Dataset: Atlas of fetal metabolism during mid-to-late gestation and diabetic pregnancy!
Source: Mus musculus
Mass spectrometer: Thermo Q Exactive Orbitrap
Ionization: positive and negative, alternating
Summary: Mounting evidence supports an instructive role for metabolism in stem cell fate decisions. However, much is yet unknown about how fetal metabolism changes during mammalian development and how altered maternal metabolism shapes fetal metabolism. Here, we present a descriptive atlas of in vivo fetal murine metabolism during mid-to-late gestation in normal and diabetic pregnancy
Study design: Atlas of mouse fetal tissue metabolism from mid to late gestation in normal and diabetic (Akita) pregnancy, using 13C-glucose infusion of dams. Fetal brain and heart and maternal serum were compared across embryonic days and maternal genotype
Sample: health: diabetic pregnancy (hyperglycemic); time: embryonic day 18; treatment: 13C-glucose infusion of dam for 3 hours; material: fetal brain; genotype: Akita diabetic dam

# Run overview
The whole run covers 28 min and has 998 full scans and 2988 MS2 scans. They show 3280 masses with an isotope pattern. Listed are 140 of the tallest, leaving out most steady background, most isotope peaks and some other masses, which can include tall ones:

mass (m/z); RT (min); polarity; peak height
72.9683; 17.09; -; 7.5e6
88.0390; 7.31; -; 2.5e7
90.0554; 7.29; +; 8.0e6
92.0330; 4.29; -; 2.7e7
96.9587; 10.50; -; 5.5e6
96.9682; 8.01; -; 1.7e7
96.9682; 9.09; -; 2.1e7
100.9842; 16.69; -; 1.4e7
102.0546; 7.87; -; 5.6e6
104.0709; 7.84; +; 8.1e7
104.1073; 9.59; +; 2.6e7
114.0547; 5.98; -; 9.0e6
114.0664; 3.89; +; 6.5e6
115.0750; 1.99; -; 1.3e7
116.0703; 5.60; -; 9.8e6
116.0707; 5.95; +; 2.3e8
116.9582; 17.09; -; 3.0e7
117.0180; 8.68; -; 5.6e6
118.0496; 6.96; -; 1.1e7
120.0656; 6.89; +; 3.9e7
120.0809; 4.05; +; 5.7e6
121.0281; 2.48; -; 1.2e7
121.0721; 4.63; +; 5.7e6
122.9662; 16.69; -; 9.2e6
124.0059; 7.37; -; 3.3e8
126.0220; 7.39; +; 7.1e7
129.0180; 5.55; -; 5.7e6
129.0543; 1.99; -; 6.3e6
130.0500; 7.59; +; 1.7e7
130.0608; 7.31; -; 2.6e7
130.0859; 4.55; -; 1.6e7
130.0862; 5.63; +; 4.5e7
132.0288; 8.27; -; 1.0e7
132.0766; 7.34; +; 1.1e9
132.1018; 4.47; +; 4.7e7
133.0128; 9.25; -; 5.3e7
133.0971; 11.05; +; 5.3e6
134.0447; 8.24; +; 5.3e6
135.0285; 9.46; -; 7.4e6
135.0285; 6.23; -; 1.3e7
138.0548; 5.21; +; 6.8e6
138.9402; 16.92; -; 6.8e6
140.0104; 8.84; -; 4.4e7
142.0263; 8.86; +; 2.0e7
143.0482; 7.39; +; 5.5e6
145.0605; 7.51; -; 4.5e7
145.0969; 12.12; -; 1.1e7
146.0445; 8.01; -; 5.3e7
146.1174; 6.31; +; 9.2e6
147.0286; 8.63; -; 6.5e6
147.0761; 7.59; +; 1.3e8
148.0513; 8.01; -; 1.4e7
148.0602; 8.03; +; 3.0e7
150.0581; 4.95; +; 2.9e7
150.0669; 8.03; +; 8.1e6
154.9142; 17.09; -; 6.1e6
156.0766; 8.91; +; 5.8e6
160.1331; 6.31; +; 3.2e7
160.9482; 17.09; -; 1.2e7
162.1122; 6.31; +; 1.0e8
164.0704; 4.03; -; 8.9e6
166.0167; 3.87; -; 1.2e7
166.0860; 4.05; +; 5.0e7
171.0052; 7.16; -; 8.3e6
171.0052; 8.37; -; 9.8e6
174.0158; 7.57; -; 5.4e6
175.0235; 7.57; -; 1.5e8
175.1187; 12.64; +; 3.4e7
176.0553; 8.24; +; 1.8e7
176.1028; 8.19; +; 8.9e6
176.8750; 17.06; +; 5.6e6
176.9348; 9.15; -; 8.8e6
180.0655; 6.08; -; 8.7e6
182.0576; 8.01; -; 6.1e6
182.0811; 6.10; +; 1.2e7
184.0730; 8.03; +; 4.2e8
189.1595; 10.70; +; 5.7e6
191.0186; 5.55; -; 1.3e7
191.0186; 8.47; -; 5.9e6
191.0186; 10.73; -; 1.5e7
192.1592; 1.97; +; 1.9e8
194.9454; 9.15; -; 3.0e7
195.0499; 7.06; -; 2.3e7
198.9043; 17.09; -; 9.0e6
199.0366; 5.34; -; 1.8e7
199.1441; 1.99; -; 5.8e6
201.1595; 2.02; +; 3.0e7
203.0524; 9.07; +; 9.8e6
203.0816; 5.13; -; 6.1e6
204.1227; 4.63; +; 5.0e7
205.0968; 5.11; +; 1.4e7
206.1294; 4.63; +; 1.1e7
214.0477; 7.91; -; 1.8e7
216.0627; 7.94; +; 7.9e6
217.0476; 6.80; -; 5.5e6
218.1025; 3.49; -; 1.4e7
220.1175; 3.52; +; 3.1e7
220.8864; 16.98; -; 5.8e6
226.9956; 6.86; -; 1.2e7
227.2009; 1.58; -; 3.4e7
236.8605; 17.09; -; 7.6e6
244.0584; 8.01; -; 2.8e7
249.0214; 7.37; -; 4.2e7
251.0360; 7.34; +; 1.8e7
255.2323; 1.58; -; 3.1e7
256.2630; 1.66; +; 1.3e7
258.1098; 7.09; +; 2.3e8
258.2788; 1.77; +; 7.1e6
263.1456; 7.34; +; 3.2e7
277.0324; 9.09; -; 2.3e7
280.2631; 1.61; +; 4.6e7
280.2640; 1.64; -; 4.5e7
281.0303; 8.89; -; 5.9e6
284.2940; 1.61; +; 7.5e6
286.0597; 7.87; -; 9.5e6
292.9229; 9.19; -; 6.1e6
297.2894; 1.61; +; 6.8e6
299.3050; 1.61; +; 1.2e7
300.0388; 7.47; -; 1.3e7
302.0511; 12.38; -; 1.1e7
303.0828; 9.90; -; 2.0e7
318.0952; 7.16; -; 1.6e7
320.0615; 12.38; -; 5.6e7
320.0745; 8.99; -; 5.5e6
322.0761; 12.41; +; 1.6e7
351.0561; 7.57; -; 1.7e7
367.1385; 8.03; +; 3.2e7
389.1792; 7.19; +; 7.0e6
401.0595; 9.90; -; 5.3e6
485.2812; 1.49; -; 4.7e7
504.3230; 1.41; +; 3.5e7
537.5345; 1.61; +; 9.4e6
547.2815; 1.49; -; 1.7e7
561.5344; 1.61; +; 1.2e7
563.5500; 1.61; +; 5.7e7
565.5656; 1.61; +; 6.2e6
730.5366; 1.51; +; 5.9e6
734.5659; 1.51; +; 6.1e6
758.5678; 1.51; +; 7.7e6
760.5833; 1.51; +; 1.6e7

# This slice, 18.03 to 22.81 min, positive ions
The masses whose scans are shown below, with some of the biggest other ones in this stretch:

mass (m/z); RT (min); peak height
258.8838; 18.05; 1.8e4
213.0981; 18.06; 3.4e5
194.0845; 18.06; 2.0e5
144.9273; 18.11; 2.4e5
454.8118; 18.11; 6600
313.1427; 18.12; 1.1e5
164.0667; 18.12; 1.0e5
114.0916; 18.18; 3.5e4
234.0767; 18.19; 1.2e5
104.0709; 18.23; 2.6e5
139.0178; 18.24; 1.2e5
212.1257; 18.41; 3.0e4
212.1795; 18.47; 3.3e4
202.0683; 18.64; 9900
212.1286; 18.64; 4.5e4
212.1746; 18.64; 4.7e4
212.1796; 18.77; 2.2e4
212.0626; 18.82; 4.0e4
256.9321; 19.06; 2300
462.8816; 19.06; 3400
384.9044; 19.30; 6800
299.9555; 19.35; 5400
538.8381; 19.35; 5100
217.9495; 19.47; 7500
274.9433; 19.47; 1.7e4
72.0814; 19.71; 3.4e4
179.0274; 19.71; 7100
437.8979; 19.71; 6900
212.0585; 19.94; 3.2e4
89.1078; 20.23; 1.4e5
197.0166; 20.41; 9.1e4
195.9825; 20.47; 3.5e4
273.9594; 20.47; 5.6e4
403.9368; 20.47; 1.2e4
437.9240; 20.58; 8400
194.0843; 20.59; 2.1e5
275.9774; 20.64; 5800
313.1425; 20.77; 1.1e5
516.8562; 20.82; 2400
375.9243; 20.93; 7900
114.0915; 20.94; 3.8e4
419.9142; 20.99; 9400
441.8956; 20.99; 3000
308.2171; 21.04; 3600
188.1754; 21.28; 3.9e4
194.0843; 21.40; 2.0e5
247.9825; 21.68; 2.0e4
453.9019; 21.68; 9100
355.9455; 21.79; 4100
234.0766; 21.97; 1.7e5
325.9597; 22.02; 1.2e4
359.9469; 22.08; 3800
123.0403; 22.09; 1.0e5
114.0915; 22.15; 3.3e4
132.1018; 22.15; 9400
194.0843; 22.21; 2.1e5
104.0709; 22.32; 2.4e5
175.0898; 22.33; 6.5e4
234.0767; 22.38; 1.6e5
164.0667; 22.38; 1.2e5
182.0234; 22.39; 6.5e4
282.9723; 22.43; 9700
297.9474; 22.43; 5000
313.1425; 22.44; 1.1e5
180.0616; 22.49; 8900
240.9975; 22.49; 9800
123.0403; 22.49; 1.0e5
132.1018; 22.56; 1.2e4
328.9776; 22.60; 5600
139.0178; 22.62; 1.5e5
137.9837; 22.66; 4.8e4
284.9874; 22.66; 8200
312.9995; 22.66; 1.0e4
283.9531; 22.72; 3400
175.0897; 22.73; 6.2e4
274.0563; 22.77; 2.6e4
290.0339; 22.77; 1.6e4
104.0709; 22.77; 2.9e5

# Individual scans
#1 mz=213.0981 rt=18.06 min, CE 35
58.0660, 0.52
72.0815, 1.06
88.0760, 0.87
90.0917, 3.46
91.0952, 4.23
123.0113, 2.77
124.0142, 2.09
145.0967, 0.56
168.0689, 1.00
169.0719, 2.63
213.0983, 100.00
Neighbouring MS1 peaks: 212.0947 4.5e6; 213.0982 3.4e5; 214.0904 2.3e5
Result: Ion formula C7H18NO4S+; adduct and structure open. Confidence 0.98. Likely class: Organic sulfonic acids and derivatives. What was isolated is the M+1 isotope of that ion.

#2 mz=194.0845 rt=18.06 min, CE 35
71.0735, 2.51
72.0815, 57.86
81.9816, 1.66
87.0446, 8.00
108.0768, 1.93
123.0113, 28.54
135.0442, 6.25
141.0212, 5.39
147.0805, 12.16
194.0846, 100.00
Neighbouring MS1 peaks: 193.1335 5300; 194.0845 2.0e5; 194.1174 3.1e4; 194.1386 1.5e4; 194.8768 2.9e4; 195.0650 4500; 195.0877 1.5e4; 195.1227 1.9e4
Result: Tentative composition C7H16NO3S+. Confidence 0.77.
Fragment ions: 72.0815 C4H10N+; 87.0446 C4H7O2+; 123.0113 C3H7O3S+ loss of C4H9N; 194.0846 precursor

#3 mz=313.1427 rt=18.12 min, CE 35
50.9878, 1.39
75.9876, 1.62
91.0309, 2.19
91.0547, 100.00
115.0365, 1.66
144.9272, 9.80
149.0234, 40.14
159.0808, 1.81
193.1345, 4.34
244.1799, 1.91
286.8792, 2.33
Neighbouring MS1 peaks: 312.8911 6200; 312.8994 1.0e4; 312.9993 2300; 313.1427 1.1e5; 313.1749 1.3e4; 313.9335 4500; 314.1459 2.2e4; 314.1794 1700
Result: [M+H]+ of C19H20O4; probably Benzyl butyl phthalate, CCCCOC(=O)c1ccccc1C(=O)OCc1ccccc1 or a near isomer. Confidence 0.85. Likely class: Benzene and substituted derivatives.
Fragment ions: 91.0547 C7H7+; 149.0234 C8H5O3+

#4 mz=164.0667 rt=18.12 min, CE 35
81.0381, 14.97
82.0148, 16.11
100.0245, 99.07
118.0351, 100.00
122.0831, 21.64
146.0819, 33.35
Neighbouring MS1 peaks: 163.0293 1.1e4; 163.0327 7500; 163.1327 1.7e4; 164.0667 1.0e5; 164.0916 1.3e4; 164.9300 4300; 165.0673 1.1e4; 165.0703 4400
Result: Likely magnesium adduct ion: MgC6H10N3O+. Confidence 0.65.

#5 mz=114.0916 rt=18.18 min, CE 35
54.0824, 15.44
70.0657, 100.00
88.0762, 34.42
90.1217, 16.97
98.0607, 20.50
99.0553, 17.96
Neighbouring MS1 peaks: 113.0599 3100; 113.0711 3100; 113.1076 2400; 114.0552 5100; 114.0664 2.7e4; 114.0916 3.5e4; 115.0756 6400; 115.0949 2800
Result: Ion formula C6H12NO+; adduct and structure open. Confidence 0.94.
Ranked candidates for C6H13NO2 [M+H-H2O]+: 4-(2-Hydroxyethyl)morpholine, OCCN1CCOCC1 7%; Leucine, CC(C)CC(N)C(=O)O 5%; other 88%
Fragment ions: 70.0657 C4H8N+ loss of C2H4O; 88.0762 C4H10NO+ loss of C2H2; 98.0607 C5H8NO+ loss of CH4

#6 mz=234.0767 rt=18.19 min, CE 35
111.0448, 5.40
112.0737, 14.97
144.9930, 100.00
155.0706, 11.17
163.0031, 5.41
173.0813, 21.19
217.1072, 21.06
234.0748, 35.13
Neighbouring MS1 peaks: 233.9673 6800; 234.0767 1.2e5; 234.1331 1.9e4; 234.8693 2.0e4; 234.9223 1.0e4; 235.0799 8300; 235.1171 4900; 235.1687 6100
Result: Tentatively C[N+](C)(CCO)CCCS(=O)(=O)[O-] (C7H17NO4S, [M+Na]+). Confidence 0.59. Likely class: Organic sulfonic acids and derivatives.
Ranked candidates for C7H17NO4S [M+Na]+: C[N+](C)(CCO)CCCS(=O)(=O)[O-] 59%; other 41%
Fragment ions: 111.0448 C6H7O2+; 112.0737 C4H11NNaO+; 144.9930 C3H6NaO3S+ loss of C4H11NO; 163.0031 C3H8NaO4S+ loss of C4H9N; 234.0748 precursor

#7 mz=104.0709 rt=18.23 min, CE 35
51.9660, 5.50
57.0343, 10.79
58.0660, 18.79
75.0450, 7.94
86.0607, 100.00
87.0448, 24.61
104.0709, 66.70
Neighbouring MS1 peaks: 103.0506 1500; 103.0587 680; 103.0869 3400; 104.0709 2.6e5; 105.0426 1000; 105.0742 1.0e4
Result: Tentatively 3-aminoisobutanoic acid, CC(CN)C(=O)O (C4H9NO2, [M+H]+). Confidence 0.61.
Ranked candidates for C4H9NO2 [M+H]+: 3-aminoisobutanoic acid, CC(CN)C(=O)O 61%; other 39%
Fragment ions: 57.0343 C3H5O+ loss of CH5NO; 58.0660 C3H8N+ loss of CH2O2; 75.0450 C3H7O2+ loss of CH3N; 86.0607 C4H8NO+ loss of H2O; 87.0448 C4H7O2+ loss of NH3; 104.0709 precursor

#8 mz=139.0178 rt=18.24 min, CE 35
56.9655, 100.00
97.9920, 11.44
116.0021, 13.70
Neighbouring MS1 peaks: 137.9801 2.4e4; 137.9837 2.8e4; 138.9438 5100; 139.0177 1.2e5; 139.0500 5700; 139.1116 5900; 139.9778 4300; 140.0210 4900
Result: Likely calcium adduct ion: CaC4H7N2O+. This scan alone may not settle the call. Confidence 0.90.

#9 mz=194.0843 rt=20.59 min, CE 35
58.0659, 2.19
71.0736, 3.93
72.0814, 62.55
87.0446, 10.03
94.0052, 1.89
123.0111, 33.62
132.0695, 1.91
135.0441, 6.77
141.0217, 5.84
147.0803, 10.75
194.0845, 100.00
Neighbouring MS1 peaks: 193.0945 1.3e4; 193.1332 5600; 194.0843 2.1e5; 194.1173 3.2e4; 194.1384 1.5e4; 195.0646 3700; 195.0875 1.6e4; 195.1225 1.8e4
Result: Tentative composition C7H16NO3S+. Confidence 0.77.
Fragment ions: 72.0814 C4H10N+; 87.0446 C4H7O2+; 123.0111 C3H7O3S+ loss of C4H9N; 194.0845 precursor

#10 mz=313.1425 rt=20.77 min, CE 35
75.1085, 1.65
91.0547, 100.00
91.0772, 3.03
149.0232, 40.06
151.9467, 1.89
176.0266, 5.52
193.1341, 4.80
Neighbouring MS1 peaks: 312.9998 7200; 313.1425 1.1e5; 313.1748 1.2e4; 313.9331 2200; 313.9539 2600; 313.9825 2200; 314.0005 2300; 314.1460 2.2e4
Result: Ion formula C19H21O4+; adduct and structure open. Confidence 1.00.
Fragment ions: 91.0547 C7H7+; 149.0232 C8H5O3+

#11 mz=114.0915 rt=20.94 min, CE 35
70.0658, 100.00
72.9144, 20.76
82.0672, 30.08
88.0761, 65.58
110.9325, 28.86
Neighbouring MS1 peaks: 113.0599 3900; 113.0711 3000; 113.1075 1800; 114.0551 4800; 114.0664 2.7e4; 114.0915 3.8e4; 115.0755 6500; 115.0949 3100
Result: Ion formula C6H12NO+; adduct and structure open. Confidence 0.92.
Ranked candidates for C6H11NO [M+H]+: 2,4,5-trimethyl-2,5-dihydro-1,3-oxazole, CC1=NC(C)OC1C 24%; other 76%
Fragment ions: 70.0658 C4H8N+ loss of C2H4O; 88.0761 C4H10NO+ loss of C2H2

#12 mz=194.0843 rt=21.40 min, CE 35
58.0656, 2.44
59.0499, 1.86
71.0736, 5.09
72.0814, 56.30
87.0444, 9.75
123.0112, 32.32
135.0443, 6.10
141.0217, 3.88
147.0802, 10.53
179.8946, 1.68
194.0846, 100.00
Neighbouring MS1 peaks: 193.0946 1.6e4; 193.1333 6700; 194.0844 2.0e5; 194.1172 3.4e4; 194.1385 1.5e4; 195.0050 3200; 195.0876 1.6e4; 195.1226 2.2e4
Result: Tentative composition C7H16NO3S+. Confidence 0.77.
Fragment ions: 58.0656 C3H8N+; 72.0814 C4H10N+; 87.0444 C4H7O2+; 123.0112 C3H7O3S+ loss of C4H9N; 194.0846 precursor

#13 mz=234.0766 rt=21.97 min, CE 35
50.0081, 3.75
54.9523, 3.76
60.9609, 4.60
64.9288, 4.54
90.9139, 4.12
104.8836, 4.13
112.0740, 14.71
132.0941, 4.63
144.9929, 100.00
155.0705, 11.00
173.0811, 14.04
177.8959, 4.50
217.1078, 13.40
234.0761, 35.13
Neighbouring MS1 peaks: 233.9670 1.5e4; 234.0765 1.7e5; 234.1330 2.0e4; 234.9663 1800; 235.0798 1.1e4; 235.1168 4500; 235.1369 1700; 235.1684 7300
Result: Ion formula C7H17NNaO4S+; adduct and structure open. Another ion of the same compound would help confirm this. Confidence 0.98.
Fragment ions: 112.0740 C4H11NNaO+; 144.9929 C3H6NaO3S+ loss of C4H11NO; 234.0761 precursor

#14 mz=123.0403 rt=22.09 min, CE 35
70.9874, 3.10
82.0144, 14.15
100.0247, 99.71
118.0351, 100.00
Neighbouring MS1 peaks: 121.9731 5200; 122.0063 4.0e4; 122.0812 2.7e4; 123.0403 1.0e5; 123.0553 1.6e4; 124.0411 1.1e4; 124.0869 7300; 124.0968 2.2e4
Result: Likely magnesium adduct ion: MgC4H7N2O+. Confidence 0.90.

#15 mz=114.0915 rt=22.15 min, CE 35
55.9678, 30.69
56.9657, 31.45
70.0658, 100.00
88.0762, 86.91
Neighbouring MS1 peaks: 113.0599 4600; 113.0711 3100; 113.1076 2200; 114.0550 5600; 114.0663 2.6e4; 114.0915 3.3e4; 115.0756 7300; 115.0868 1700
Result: Ion formula C6H12NO+; adduct and structure open. Confidence 0.98.
Fragment ions: 70.0658 C4H8N+ loss of C2H4O; 88.0762 C4H10NO+ loss of C2H2

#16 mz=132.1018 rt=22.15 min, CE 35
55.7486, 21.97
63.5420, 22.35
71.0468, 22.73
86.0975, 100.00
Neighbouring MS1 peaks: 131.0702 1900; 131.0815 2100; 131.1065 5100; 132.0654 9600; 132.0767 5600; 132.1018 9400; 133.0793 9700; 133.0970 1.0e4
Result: Ion C6H14NO2+, likely [M+H]+ of C6H13NO2; structure open. This scan alone may not settle the call. Confidence 0.93. The spectrum may be mixed.
Ranked candidates for C6H13NO2 [M+H]+: Leucine, CC(C)CC(N)C(=O)O 45%; Isoleucine, CCC(C)C(N)C(=O)O 6%; other 49%
Fragment ions: 86.0975 C5H12N+ loss of CH2O2

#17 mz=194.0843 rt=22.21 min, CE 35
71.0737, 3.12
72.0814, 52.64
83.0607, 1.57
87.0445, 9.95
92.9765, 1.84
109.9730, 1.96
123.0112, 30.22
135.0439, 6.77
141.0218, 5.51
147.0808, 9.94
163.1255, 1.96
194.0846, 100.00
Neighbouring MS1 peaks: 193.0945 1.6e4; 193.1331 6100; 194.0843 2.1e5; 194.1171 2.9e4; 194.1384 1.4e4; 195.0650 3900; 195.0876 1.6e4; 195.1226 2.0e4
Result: Tentative composition C7H16NO3S+. Confidence 0.77.
Fragment ions: 72.0814 C4H10N+; 87.0445 C4H7O2+; 123.0112 C3H7O3S+ loss of C4H9N; 194.0846 precursor

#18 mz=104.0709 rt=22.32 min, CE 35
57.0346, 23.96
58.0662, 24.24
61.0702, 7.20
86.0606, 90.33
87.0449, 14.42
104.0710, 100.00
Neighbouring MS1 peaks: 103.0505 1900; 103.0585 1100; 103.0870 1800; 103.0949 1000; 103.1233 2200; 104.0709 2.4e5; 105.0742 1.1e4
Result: Tentatively 3-aminoisobutanoic acid, CC(CN)C(=O)O (C4H9NO2, [M+H]+). Confidence 0.62.
Ranked candidates for C4H9NO2 [M+H]+: 3-aminoisobutanoic acid, CC(CN)C(=O)O 62%; other 38%
Fragment ions: 58.0662 C3H8N+ loss of CH2O2; 86.0606 C4H8NO+ loss of H2O; 87.0449 C4H7O2+ loss of NH3; 104.0710 precursor

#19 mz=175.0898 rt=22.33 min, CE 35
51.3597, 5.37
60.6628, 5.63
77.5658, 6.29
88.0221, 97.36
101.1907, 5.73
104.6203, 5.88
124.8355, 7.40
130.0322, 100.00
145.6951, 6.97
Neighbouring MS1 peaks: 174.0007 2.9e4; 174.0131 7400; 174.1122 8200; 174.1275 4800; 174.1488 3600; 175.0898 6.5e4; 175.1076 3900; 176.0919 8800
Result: Ion C7H15N2OS+, likely [M+H]+ of C7H14N2OS; structure open. Confidence 0.72.
Fragment ions: 88.0221 C3H6NS+ loss of C4H9NO; 130.0322 C5H8NOS+ loss of C2H7N

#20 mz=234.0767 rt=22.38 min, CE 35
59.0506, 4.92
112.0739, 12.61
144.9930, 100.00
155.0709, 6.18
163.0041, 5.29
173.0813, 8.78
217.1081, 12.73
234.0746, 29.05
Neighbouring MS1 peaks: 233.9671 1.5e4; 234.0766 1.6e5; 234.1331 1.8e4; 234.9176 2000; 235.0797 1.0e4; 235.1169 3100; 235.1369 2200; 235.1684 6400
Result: Tentatively C[N+](C)(CCO)CCCS(=O)(=O)[O-] (C7H17NO4S, [M+Na]+). Confidence 0.59. Likely class: Organic sulfonic acids and derivatives.
Ranked candidates for C7H17NO4S [M+Na]+: C[N+](C)(CCO)CCCS(=O)(=O)[O-] 59%; other 41%
Fragment ions: 112.0739 C4H11NNaO+; 144.9930 C3H6NaO3S+ loss of C4H11NO; 163.0041 C3H8NaO4S+ loss of C4H9N; 234.0746 precursor

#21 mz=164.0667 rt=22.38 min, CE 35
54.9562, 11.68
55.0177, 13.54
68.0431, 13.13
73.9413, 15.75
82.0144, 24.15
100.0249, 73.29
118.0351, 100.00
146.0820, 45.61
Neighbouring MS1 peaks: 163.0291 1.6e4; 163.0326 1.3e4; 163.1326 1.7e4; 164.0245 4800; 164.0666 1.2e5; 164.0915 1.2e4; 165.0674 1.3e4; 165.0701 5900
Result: Likely magnesium adduct ion: MgC6H10N3O+. Confidence 0.65.

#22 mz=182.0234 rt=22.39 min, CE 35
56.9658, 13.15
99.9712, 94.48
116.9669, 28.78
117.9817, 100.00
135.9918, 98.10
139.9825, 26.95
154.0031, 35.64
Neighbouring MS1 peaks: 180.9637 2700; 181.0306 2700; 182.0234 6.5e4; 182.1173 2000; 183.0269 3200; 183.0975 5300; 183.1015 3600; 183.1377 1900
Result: Likely inorganic or metal-containing ion. Confidence 0.80.

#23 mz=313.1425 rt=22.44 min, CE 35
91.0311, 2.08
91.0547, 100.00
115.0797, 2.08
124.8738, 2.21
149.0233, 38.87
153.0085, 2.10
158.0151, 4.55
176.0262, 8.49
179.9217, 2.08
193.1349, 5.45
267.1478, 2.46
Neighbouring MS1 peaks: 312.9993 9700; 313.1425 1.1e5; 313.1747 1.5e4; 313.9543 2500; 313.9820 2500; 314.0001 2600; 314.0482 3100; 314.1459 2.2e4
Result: [M+H]+ of C19H20O4; probably Benzyl butyl phthalate, CCCCOC(=O)c1ccccc1C(=O)OCc1ccccc1 or a near isomer. Confidence 0.85. Likely class: Benzene and substituted derivatives.
Fragment ions: 91.0547 C7H7+; 149.0233 C8H5O3+

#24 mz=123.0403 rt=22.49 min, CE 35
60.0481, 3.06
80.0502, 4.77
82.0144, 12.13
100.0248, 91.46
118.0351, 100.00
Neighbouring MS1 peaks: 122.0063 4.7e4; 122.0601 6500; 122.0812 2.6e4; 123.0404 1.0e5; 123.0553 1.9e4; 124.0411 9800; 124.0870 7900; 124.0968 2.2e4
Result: Likely magnesium adduct ion: MgC4H7N2O+. Confidence 0.90.

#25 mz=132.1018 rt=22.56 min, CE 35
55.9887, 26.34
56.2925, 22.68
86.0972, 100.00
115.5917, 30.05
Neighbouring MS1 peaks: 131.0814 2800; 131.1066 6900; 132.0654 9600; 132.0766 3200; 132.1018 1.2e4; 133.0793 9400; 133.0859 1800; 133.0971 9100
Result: Ion C6H14NO2+, likely [M+H]+ of C6H13NO2; structure open. Confidence 0.93. Likely class: Carboxylic acids and derivatives. This scan alone may not settle the call. The spectrum may be mixed.
Ranked candidates for C6H13NO2 [M+H]+: Leucine, CC(C)CC(N)C(=O)O 45%; Isoleucine, CCC(C)C(N)C(=O)O 6%; other 49%
Fragment ions: 86.0972 C5H12N+ loss of CH2O2

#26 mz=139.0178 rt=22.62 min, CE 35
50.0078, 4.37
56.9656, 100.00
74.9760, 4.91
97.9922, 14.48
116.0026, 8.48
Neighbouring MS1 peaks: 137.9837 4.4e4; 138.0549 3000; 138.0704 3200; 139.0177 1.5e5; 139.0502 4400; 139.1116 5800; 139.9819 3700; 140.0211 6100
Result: Likely calcium adduct ion: CaC4H7N2O+. This scan alone may not settle the call. Confidence 0.90.

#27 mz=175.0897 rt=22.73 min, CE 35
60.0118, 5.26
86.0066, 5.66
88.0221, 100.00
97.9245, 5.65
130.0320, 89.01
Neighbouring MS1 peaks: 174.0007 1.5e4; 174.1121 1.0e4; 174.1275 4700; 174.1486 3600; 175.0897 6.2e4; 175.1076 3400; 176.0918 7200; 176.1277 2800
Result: Tentatively N,N-dimethylmorpholine-4-carbothioamide, CN(C)C(=S)N1CCOCC1 (C7H14N2OS, [M+H]+). Confidence 0.59.
Ranked candidates for C7H14N2OS [M+H]+: N,N-dimethylmorpholine-4-carbothioamide, CN(C)C(=S)N1CCOCC1 59%; other 41%
Fragment ions: 86.0066 C3H4NS+ loss of C4H11NO; 88.0221 C3H6NS+ loss of C4H9NO; 130.0320 C5H8NOS+ loss of C2H7N

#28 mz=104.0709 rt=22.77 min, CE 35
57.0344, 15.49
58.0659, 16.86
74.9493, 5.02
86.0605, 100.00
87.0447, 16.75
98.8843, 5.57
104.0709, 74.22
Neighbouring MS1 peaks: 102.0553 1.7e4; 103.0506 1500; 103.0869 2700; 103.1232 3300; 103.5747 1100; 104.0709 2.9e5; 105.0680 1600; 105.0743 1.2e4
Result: Tentatively 3-aminoisobutanoic acid, CC(CN)C(=O)O (C4H9NO2, [M+H]+). Confidence 0.62.
Ranked candidates for C4H9NO2 [M+H]+: 3-aminoisobutanoic acid, CC(CN)C(=O)O 62%; other 38%
Fragment ions: 57.0344 C3H5O+ loss of CH5NO; 58.0659 C3H8N+ loss of CH2O2; 86.0605 C4H8NO+ loss of H2O; 87.0447 C4H7O2+ loss of NH3; 104.0709 precursor

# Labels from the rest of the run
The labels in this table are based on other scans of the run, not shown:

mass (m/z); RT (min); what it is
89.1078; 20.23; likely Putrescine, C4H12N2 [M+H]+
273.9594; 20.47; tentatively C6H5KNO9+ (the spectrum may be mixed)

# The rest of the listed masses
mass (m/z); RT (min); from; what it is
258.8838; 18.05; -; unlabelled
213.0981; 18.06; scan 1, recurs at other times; perhaps an isotope peak of C7H18NO4S+ (perhaps background, or a peak's tail)
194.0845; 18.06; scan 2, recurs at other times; tentatively C7H16NO3S+ (perhaps background, or a peak's tail)
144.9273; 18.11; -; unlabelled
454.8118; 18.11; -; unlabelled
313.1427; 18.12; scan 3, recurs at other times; likely Benzyl butyl phthalate or an isomer, C19H20O4 [M+H]+, usually a lab contaminant (perhaps background, or a peak's tail)
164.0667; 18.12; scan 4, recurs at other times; probably a magnesium adduct ion (perhaps background, or a peak's tail)
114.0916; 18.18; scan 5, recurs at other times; C6H12NO+ (perhaps background, or a peak's tail)
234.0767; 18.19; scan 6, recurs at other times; tentatively C[N+](C)(CCO)CCCS(=O)(=O)[O-], C7H17NO4S [M+Na]+, usually a lab contaminant (perhaps background, or a peak's tail)
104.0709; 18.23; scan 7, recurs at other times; tentatively 3-aminoisobutanoic acid, C4H9NO2 [M+H]+ (perhaps background, or a peak's tail)
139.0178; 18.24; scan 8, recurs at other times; probably a calcium adduct ion (perhaps background, or a peak's tail)
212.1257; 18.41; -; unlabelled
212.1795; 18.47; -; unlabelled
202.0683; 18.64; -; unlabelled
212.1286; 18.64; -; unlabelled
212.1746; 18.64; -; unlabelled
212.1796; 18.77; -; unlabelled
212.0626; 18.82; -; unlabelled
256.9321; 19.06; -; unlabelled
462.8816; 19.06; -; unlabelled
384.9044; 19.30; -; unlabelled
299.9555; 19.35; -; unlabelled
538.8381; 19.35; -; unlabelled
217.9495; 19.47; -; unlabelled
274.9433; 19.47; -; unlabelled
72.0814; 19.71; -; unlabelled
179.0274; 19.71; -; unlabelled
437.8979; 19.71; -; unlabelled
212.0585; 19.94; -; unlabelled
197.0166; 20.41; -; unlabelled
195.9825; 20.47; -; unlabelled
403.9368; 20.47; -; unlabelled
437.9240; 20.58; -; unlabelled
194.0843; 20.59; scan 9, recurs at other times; tentatively C7H16NO3S+ (perhaps background, or a peak's tail)
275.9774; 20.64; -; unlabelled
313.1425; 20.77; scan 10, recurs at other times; C19H21O4+ (perhaps background, or a peak's tail)
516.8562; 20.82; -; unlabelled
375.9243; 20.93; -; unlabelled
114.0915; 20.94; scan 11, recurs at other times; C6H12NO+ (perhaps background, or a peak's tail)
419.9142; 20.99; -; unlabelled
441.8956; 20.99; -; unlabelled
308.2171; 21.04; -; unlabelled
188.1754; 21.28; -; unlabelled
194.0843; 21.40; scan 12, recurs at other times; tentatively C7H16NO3S+ (perhaps background, or a peak's tail)
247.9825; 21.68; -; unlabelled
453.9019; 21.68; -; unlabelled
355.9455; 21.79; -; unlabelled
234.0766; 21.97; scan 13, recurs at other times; probably C7H17NNaO4S+ (perhaps background, or a peak's tail)
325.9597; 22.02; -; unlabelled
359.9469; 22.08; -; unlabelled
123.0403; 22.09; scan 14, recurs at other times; probably a magnesium adduct ion (perhaps background, or a peak's tail)
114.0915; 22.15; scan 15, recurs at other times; C6H12NO+ (perhaps background, or a peak's tail)
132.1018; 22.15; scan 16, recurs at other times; probably C6H13NO2 [M+H]+ (the spectrum may be mixed) (perhaps background, or a peak's tail)
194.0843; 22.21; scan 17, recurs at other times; tentatively C7H16NO3S+ (perhaps background, or a peak's tail)
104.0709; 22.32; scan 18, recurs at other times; tentatively 3-aminoisobutanoic acid, C4H9NO2 [M+H]+ (perhaps background, or a peak's tail)
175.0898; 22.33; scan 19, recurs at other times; probably C7H14N2OS [M+H]+ (perhaps background, or a peak's tail)
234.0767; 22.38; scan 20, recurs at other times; tentatively C[N+](C)(CCO)CCCS(=O)(=O)[O-], C7H17NO4S [M+Na]+, usually a lab contaminant (perhaps background, or a peak's tail)
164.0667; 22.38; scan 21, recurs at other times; probably a magnesium adduct ion (perhaps background, or a peak's tail)
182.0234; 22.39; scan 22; probably an inorganic or metal-containing ion
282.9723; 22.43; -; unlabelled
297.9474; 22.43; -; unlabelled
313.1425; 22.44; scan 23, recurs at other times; likely Benzyl butyl phthalate or an isomer, C19H20O4 [M+H]+, usually a lab contaminant (perhaps background, or a peak's tail)
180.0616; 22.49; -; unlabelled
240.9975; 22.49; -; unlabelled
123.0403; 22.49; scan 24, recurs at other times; probably a magnesium adduct ion (perhaps background, or a peak's tail)
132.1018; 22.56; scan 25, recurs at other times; probably C6H13NO2 [M+H]+ (the spectrum may be mixed) (perhaps background, or a peak's tail)
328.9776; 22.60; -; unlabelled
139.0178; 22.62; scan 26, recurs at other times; probably a calcium adduct ion (perhaps background, or a peak's tail)
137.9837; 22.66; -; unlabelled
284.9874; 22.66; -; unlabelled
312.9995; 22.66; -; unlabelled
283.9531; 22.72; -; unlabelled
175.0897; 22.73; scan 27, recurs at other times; tentatively N,N-dimethylmorpholine-4-carbothioamide, C7H14N2OS [M+H]+ (perhaps background, or a peak's tail)
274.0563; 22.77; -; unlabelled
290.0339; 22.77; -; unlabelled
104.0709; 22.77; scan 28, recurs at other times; tentatively 3-aminoisobutanoic acid, C4H9NO2 [M+H]+ (perhaps background, or a peak's tail)